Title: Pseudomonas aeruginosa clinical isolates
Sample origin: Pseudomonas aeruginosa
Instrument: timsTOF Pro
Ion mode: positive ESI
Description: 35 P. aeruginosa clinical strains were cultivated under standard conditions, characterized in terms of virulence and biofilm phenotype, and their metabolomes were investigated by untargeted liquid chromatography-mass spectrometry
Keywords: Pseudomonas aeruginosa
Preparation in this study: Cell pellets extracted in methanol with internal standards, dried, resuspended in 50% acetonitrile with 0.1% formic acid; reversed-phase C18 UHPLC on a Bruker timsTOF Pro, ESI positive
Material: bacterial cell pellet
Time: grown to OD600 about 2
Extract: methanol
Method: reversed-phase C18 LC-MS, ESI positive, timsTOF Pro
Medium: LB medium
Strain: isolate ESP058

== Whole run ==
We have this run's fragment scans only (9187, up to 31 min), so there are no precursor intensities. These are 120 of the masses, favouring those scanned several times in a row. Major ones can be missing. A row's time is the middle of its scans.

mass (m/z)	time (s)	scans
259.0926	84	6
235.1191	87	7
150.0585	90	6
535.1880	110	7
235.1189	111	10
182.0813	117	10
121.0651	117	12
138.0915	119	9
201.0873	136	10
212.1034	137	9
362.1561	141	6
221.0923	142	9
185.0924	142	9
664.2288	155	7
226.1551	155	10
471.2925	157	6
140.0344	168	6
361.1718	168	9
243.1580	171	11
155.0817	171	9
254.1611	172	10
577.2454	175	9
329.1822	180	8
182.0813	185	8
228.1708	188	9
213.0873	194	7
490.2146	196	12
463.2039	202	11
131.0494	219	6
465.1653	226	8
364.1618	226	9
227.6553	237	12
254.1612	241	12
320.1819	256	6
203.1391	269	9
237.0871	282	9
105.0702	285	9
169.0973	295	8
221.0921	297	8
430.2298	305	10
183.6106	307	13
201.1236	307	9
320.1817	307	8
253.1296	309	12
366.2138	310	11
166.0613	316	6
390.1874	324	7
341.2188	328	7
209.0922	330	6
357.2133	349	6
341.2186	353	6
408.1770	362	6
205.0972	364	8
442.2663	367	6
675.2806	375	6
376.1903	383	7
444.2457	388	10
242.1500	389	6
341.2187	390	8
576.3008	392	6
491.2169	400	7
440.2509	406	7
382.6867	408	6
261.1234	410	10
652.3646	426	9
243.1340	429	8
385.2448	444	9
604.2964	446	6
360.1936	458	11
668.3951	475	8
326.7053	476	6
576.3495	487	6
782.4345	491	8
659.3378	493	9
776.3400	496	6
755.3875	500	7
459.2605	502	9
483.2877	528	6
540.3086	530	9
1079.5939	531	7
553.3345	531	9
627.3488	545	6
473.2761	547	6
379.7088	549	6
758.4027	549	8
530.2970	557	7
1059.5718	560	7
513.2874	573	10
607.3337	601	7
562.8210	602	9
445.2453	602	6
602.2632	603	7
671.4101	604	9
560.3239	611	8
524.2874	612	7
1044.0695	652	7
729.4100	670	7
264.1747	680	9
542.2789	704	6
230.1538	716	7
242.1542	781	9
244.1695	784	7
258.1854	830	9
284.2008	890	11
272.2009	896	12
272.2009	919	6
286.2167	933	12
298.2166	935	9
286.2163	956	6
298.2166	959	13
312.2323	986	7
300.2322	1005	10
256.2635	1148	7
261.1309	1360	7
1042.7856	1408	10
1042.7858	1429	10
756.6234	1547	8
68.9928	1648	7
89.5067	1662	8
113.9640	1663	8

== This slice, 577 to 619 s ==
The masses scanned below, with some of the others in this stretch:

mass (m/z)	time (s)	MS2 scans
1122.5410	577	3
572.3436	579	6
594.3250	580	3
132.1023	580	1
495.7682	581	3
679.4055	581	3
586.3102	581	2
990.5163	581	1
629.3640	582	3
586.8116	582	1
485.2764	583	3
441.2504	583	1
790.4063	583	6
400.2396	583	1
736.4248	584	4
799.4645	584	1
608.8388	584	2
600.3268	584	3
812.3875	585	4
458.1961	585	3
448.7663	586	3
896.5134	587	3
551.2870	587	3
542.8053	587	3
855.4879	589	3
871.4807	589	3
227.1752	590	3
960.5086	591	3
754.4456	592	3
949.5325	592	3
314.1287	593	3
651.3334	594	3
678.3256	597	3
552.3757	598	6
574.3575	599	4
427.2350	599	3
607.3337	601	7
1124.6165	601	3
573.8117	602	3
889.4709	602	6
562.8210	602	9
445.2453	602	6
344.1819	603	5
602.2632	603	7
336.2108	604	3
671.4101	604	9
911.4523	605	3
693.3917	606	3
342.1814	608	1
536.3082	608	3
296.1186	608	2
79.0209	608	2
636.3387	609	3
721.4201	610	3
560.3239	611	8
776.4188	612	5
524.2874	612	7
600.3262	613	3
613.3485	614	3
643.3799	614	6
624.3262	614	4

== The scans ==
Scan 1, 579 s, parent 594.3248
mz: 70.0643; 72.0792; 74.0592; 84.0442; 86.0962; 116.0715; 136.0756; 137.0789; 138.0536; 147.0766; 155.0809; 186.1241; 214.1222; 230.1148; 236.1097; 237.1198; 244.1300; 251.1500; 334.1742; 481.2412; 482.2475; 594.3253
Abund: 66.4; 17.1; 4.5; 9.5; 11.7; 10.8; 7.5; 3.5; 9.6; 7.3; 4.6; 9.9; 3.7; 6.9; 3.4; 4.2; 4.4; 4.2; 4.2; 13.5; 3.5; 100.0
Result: Ion formula probably C30H45N5NaO6+. This ion alone may not settle the call. (p = 0.66).
Annotated peaks: 594.3253 = C30H45N5NaO6+ precursor; 481.2412 = C24H34N4NaO5+; 334.1742 = C15H25N3NaO4+; 237.1198 = C7H17N4O5+; 214.1222 = C14H16NO+; 186.1241 = C8H16N3O2+; 155.0809 = C7H11N2O2+; 147.0766 = C5H11N2O3+; 136.0756 = C8H10NO+; 116.0715 = C5H10NO2+; 86.0962 = C5H12N+; 84.0442 = C4H6NO+; 70.0643 = C4H8N+

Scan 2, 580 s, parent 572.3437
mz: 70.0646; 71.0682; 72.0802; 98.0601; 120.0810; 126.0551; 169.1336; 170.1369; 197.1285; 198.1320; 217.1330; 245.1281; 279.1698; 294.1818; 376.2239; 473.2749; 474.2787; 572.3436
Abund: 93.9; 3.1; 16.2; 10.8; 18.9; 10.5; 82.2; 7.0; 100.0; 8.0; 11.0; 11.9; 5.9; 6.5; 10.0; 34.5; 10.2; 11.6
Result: [M+H]+ of C30H45N5O6; a weak lead is CC(C)CC(NC(=O)C(Cc1ccccc1)NC(=O)C1CCCN1C(=O)C1CCCN1C(=O)C(N)C(C)C)C(=O)O or something close to it. (p = 0.61). Class: Polypeptides.
Annotated peaks: 572.3436 = C30H46N5O6+ precursor; 473.2749 = C25H37N4O5+ (C5H9NO lost); 376.2239 = C20H30N3O4+; 294.1818 = C15H24N3O3+; 279.1698 = C15H23N2O3+; 245.1281 = C14H17N2O2+; 217.1330 = C13H17N2O+; 197.1285 = C10H17N2O2+; 169.1336 = C9H17N2O+; 126.0551 = C6H8NO2+; 120.0810 = C8H10N+; 98.0601 = C5H8NO+; 72.0802 = C4H10N+; 70.0646 = C4H8N+

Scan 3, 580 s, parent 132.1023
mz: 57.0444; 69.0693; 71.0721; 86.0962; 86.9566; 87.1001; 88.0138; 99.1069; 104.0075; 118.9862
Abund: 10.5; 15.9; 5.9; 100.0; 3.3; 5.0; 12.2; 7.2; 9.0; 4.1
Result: Likely Isoleucine, CCC(C)C(N)C(=O)O or a close isomer (C6H13NO2, [M+H]+). (p = 0.77). Class: Carboxylic acids and derivatives. This scan alone may not settle the call.
Annotated peaks: 86.0962 = C5H12N+ (CH2O2 lost); 69.0693 = C5H9+ (CH5NO2 lost)

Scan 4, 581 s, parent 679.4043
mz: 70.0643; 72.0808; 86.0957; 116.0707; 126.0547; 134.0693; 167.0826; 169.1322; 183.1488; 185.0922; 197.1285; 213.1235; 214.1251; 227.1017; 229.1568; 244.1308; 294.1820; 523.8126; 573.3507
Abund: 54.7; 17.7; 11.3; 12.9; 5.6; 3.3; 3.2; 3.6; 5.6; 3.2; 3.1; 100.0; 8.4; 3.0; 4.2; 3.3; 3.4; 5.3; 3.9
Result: Small ions: 116.0707 C5H10NO2+, 72.0808 C4H10N+. No formula scored well. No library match.

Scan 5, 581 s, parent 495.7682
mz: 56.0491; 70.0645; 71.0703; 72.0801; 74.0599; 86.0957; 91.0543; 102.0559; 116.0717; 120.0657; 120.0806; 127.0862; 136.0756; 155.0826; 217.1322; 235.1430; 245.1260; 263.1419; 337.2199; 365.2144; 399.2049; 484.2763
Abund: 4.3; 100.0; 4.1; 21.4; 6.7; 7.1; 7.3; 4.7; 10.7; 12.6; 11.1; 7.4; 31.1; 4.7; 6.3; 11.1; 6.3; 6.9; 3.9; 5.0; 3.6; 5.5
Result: Small ions: 120.0806 C8H10N+, 120.0657 C4H10NO3+, 91.0543 C7H7+, 74.0599 C3H8NO+, 72.0801 C4H10N+, 70.0645 C4H8N+. No formula scored well. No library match.

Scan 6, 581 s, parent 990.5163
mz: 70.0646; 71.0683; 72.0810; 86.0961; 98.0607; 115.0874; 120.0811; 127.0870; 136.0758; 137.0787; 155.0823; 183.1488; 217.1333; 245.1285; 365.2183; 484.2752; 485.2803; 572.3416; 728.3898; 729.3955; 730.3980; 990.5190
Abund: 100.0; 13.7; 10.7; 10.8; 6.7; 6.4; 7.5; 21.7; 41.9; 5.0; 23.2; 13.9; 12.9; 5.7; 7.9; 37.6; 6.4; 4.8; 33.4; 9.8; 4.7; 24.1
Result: Small ions: 136.0758 C8H10NO+, 127.0870 C6H11N2O+, 120.0811 C8H10N+, 115.0874 C5H11N2O+, 98.0607 C5H8NO+, 86.0961 C5H12N+, 72.0810 C4H10N+, 70.0646 C4H8N+. No formula scored well. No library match.

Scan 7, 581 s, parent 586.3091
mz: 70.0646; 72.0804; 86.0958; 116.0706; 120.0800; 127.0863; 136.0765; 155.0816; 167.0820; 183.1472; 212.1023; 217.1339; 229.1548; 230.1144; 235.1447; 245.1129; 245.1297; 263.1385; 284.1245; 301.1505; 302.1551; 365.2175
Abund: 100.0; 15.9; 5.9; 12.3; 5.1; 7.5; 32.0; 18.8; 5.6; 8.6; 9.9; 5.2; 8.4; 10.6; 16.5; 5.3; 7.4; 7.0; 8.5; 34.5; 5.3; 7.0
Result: Small ions: 167.0820 C8H11N2O2+, 155.0816 C7H11N2O2+, 136.0765 C8H10NO+, 116.0706 C5H10NO2+, 86.0958 C5H12N+, 72.0804 C4H10N+, 70.0646 C4H8N+. Formula candidates: C26H44N5O10+ 0.09. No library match.

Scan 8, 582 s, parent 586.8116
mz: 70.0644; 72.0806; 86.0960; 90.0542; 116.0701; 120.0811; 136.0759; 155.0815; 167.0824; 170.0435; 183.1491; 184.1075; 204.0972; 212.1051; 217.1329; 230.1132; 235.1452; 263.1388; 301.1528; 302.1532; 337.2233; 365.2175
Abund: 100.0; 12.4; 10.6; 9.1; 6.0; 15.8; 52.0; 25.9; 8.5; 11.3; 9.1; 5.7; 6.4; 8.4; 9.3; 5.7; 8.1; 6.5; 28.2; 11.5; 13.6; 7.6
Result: Small ions: 136.0759 C8H10NO+, 120.0811 C8H10N+, 116.0701 C5H10NO2+, 86.0960 C5H12N+, 72.0806 C4H10N+. No formula scored well. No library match.

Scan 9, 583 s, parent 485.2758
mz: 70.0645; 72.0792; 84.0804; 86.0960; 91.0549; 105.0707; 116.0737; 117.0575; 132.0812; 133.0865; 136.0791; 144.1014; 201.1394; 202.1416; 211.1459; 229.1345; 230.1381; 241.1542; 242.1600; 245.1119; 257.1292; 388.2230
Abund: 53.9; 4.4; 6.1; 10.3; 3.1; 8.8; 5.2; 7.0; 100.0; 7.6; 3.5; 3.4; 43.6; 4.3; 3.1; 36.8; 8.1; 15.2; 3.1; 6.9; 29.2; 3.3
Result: C26H37N4O5+; most likely C26H36N4O5 as [M+H]+. No structure assigned. (p = 0.84). Class: Carboxylic acids and derivatives.
Annotated peaks: 257.1292 = C15H17N2O2+; 241.1542 = C12H21N2O3+; 229.1345 = C14H17N2O+; 201.1394 = C13H17N2+; 132.0812 = C9H10N+; 105.0707 = C8H9+; 86.0960 = C5H12N+; 84.0804 = C5H10N+; 70.0645 = C4H8N+

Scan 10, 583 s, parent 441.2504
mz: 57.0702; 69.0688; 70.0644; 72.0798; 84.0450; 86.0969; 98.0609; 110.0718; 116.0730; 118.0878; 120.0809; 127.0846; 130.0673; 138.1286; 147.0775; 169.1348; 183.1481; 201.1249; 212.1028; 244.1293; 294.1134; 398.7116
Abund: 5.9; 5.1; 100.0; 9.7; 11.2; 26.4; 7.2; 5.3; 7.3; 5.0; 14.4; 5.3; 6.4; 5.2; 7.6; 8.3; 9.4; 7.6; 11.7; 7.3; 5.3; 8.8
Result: Ion formula probably C24H33N4O4+. This scan alone may not settle the call. (p = 0.75).
Annotated peaks: 294.1134 = C18H16NO3+; 244.1293 = C10H18N3O4+; 212.1028 = C9H14N3O3+; 147.0775 = C5H11N2O3+; 138.1286 = C9H16N+; 120.0809 = C8H10N+; 110.0718 = C5H8N3+; 98.0609 = C5H8NO+; 86.0969 = C5H12N+; 84.0450 = C4H6NO+; 70.0644 = C4H8N+; 57.0702 = C4H9+

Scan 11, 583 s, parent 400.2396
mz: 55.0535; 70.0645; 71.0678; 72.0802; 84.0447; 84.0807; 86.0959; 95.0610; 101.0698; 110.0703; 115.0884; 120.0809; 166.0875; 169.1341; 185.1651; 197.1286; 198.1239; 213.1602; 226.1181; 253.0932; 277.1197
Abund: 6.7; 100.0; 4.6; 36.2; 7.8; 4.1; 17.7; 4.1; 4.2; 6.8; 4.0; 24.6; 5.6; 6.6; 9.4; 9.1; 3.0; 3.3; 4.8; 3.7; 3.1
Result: Small ions: 169.1341 C9H17N2O+, 120.0809 C8H10N+, 86.0959 C5H12N+, 84.0447 C4H6NO+, 72.0802 C4H10N+, 70.0645 C4H8N+. No formula scored well. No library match.

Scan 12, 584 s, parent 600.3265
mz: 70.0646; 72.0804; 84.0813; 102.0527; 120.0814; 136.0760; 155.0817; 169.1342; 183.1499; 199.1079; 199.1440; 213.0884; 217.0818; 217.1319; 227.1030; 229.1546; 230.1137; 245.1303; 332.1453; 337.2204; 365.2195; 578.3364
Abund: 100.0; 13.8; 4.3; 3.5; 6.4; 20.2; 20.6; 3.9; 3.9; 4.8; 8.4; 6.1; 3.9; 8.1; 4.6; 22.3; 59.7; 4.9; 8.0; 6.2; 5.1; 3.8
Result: Small ions: 155.0817 C7H11N2O2+, 136.0760 C8H10NO+, 120.0814 C8H10N+, 72.0804 C4H10N+, 70.0646 C4H8N+. No formula scored well. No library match.

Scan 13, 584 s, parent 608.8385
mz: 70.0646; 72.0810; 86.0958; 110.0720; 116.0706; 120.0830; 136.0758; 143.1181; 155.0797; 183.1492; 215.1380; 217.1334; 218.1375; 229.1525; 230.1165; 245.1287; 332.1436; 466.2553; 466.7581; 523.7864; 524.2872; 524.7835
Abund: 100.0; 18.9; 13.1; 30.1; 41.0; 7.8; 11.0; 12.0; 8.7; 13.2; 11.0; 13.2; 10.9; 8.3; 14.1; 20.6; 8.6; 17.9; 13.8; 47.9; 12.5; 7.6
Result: Small ions: 143.1181 C7H15N2O+, 136.0758 C8H10NO+, 116.0706 C5H10NO2+, 86.0958 C5H12N+, 72.0810 C4H10N+, 70.0646 C4H8N+. No formula scored well. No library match.

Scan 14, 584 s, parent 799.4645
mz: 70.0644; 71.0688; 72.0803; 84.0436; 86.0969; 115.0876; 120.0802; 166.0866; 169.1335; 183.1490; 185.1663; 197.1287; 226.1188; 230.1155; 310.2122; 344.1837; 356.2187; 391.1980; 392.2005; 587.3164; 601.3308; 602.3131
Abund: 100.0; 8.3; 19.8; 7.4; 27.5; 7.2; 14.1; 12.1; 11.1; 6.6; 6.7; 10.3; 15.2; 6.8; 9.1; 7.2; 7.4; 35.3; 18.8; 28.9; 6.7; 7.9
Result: Small ions: 120.0802 C8H10N+, 86.0969 C5H12N+, 72.0803 C4H10N+. No formula scored well. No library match.

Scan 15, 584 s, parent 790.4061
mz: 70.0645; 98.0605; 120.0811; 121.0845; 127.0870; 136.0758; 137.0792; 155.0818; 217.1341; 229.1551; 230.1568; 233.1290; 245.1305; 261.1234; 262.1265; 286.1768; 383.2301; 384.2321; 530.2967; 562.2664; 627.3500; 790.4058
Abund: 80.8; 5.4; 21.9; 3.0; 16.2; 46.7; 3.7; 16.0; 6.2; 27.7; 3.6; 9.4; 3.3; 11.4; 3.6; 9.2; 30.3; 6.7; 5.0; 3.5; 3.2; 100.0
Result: Small ions: 155.0818 C7H11N2O2+, 136.0758 C8H10NO+, 127.0870 C6H11N2O+, 120.0811 C8H10N+, 98.0605 C5H8NO+, 70.0645 C4H8N+. No formula scored well. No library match.

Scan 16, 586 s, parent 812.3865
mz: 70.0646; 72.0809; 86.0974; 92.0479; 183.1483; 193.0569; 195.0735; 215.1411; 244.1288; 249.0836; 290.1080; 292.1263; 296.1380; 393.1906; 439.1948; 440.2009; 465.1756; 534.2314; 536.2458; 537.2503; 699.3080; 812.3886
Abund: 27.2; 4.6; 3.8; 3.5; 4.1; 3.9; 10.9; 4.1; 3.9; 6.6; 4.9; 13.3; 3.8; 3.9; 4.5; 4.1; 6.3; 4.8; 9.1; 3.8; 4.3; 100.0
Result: Small ions: 72.0809 C4H10N+, 70.0646 C4H8N+. No formula scored well. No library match.

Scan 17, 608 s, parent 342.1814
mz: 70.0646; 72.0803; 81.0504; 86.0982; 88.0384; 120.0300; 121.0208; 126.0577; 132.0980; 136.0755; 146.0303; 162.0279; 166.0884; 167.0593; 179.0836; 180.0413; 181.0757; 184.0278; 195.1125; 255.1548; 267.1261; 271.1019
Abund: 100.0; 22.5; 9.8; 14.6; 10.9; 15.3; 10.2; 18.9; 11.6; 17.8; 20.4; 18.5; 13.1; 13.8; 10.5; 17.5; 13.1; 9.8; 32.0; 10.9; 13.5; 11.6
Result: Ion formula probably C19H24N3O3+. (p = 0.58).
Annotated peaks: 267.1261 = C17H17NO2+•; 195.1125 = C10H15N2O2+; 181.0757 = C12H9N2+; 180.0413 = C7H6N3O3+; 136.0755 = C8H10NO+; 88.0384 = C3H6NO2+; 72.0803 = C4H10N+; 70.0646 = C4H8N+

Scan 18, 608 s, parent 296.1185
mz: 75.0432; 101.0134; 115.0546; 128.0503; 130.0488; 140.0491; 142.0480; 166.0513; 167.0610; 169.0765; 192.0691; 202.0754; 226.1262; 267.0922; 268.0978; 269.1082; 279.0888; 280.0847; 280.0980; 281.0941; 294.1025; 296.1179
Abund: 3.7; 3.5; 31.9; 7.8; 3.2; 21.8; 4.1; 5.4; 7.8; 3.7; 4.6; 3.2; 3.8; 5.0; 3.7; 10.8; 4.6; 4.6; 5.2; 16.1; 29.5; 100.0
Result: The ion is C20H14N3+. (p = 1.00). Class: Harmala alkaloids.
Annotated peaks: 296.1179 = C20H14N3+ precursor; 281.0941 = C19H11N3+•; 269.1082 = C19H13N2+ (HCN lost); 267.0922 = C19H11N2+ (CH3N lost); 192.0691 = C13H8N2+•; 169.0765 = C11H9N2+; 167.0610 = C11H7N2+; 140.0491 = C10H6N+; 128.0503 = C9H6N+; 115.0546 = C9H7+

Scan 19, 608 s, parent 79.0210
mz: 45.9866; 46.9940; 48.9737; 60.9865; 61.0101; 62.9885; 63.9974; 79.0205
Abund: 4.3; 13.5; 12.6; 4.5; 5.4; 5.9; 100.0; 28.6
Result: Likely Dimethyl sulfoxide, C[S+](C)[O-] (C2H6OS, [M+H]+). (p = 0.78).
Possible structures for C2H6OS [M+H]+ (probability): 0.78 Dimethyl sulfoxide, C[S+](C)[O-]; 0.22 not listed
Annotated peaks: 79.0205 = C2H7OS+ precursor; 61.0101 = C2H5S+ (H2O lost); 48.9737 = HOS+ (C2H6 lost)

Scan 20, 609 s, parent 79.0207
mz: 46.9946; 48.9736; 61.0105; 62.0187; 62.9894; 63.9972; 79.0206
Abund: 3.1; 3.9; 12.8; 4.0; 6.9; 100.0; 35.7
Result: Likely Dimethyl sulfoxide, C[S+](C)[O-] (C2H6OS, [M+H]+). (p = 0.78).
Possible structures for C2H6OS [M+H]+ (probability): 0.78 Dimethyl sulfoxide, C[S+](C)[O-]; 0.22 not listed
Annotated peaks: 79.0206 = C2H7OS+ precursor; 62.9894 = CH3OS+ (CH4 lost); 61.0105 = C2H5S+ (H2O lost)

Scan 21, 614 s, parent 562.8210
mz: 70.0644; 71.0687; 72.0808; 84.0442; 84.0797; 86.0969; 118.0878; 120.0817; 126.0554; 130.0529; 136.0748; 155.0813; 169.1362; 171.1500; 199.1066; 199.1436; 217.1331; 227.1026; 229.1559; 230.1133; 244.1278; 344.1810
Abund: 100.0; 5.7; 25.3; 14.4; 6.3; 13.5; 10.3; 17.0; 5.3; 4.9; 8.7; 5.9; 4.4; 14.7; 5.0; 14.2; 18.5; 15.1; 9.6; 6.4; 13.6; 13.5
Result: Small ions: 171.1500 C9H19N2O+, 126.0554 C6H8NO2+, 86.0969 C5H12N+, 84.0442 C4H6NO+, 72.0808 C4H10N+. No formula scored well. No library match.

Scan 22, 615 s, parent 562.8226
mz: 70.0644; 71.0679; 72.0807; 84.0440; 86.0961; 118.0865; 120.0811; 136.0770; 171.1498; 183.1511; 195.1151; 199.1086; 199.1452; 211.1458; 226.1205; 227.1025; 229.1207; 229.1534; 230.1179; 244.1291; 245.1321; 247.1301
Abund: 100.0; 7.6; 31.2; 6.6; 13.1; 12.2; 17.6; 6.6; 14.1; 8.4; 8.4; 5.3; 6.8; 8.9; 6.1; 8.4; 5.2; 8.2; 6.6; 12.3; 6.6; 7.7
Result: Small ions: 171.1498 C9H19N2O+, 120.0811 C8H10N+, 118.0865 C5H12NO2+, 86.0961 C5H12N+, 84.0440 C4H6NO+, 72.0807 C4H10N+, 70.0644 C4H8N+. No formula scored well. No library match.

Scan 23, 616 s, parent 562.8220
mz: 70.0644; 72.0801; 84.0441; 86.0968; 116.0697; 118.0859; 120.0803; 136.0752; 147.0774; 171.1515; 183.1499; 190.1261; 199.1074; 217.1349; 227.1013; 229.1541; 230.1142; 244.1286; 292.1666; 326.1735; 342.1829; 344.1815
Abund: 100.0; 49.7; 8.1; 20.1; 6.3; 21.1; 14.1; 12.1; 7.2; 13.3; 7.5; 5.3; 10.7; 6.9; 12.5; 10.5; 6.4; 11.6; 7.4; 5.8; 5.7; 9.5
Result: Small ions: 120.0803 C8H10N+, 118.0859 C5H12NO2+, 86.0968 C5H12N+, 84.0441 C4H6NO+, 72.0801 C4H10N+, 70.0644 C4H8N+. No formula scored well. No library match.

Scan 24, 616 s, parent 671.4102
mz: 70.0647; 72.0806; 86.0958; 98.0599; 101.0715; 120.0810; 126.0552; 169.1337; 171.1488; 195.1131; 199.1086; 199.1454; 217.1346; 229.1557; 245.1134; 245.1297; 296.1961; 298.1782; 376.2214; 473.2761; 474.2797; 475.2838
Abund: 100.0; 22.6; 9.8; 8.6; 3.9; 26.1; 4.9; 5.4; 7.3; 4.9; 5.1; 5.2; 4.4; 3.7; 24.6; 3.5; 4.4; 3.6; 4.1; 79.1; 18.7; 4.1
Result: Ion formula probably C35H55N6O7+. (p = 0.52).
Possible structures for C35H54N6O7 [M+H]+ (probability): 0.13 CC(C)CC(NC(=O)C(Cc1ccccc1)NC(=O)C1CCCN1C(=O)C1CCCN1C(=O)C(NC(=O)C(N)C(C)C)C(C)C)C(=O)O; 0.87 not listed
Annotated peaks: 473.2761 = C25H37N4O5+; 245.1134 = C10H17N2O5+; 217.1346 = C13H17N2O+; 199.1086 = C9H15N2O3+; 195.1131 = C10H15N2O2+; 171.1488 = C9H19N2O+; 169.1337 = C9H17N2O+; 126.0552 = C6H8NO2+; 120.0810 = C8H10N+; 98.0599 = C5H8NO+; 86.0958 = C5H12N+; 72.0806 = C4H10N+; 70.0647 = C4H8N+

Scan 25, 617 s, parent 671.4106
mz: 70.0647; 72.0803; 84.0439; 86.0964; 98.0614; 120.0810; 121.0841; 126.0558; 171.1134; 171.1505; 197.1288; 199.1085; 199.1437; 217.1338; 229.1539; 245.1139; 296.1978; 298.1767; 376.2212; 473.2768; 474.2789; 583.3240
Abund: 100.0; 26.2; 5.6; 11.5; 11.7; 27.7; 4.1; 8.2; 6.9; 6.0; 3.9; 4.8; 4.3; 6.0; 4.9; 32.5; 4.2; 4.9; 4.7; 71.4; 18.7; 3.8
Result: Ion formula probably C35H55N6O7+. (p = 0.52).
Possible structures for C35H54N6O7 [M+H]+ (probability): 0.13 CC(C)CC(NC(=O)C(Cc1ccccc1)NC(=O)C1CCCN1C(=O)C1CCCN1C(=O)C(NC(=O)C(N)C(C)C)C(C)C)C(=O)O; 0.87 not listed
Annotated peaks: 473.2768 = C25H37N4O5+; 298.1767 = C14H24N3O4+; 296.1978 = C15H26N3O3+; 217.1338 = C13H17N2O+; 199.1437 = C10H19N2O2+; 199.1085 = C9H15N2O3+; 171.1134 = C8H15N2O2+; 126.0558 = C6H8NO2+; 120.0810 = C8H10N+; 86.0964 = C5H12N+; 84.0439 = C4H6NO+; 72.0803 = C4H10N+; 70.0647 = C4H8N+

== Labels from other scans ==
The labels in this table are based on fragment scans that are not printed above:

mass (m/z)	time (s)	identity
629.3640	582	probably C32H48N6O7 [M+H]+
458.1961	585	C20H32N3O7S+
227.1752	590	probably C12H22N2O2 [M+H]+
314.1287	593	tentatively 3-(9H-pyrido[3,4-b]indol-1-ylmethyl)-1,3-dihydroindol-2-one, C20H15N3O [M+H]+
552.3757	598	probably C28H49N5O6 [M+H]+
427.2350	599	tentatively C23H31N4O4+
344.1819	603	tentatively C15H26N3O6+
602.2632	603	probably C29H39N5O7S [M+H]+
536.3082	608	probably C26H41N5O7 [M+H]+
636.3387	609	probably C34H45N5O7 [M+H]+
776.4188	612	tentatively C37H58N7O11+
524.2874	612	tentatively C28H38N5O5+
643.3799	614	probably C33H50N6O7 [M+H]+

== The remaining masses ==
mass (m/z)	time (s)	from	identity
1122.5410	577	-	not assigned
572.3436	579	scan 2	tentatively CC(C)CC(NC(=O)C(Cc1ccccc1)NC(=O)C1CCCN1C(=O)C1CCCN1C(=O)C(N)C(C)C)C(=O)O or an isomer, C30H45N5O6 [M+H]+
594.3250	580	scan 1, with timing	probably [M+Na]+ of the molecule that gives 572.3436 (C30H45N5O6)
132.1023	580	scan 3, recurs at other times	likely Isoleucine or an isomer, C6H13NO2 [M+H]+ (perhaps background, or a peak's tail)
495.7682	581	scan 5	not assigned
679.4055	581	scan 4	not assigned
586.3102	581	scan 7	not assigned
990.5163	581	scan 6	not assigned
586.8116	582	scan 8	not assigned
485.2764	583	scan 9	probably C26H36N4O5 [M+H]+
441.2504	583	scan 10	tentatively C24H33N4O4+
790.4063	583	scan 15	not assigned
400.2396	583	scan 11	not assigned
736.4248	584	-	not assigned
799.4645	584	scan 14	not assigned
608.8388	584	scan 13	not assigned
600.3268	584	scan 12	not assigned
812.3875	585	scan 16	not assigned
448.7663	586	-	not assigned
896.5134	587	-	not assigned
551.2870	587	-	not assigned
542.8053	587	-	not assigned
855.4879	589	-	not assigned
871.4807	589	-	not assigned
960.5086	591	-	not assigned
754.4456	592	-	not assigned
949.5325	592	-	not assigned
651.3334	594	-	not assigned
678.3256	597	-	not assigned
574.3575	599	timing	probably [M+Na]+ of the molecule that gives 552.3757 (C28H49N5O6)
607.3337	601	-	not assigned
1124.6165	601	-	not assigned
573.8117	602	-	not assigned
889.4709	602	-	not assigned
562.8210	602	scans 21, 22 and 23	not assigned
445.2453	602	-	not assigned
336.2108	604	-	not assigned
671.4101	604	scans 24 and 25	tentatively C35H55N6O7+
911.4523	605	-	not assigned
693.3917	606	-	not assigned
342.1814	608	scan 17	tentatively C19H24N3O3+
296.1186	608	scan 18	C20H14N3+
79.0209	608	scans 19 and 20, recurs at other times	likely Dimethyl sulfoxide, C2H6OS [M+H]+, usually a lab contaminant (perhaps background, or a peak's tail)
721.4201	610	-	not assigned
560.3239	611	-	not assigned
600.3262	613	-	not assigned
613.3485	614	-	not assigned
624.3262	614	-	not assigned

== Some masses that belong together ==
- At 579 s, 2 masses probably come from one molecule, tentatively CC(C)CC(NC(=O)C(Cc1ccccc1)NC(=O)C1CCCN1C(=O)C1CCCN1C(=O)C(N)C(C)C)C(=O)O or an isomer (C30H45N5O6): 572.3436 [M+H]+ and 594.3250 [M+Na]+.
- At 598 s, 2 masses probably come from one molecule, C28H49N5O6: 552.3757 [M+H]+ and 574.3575 [M+Na]+.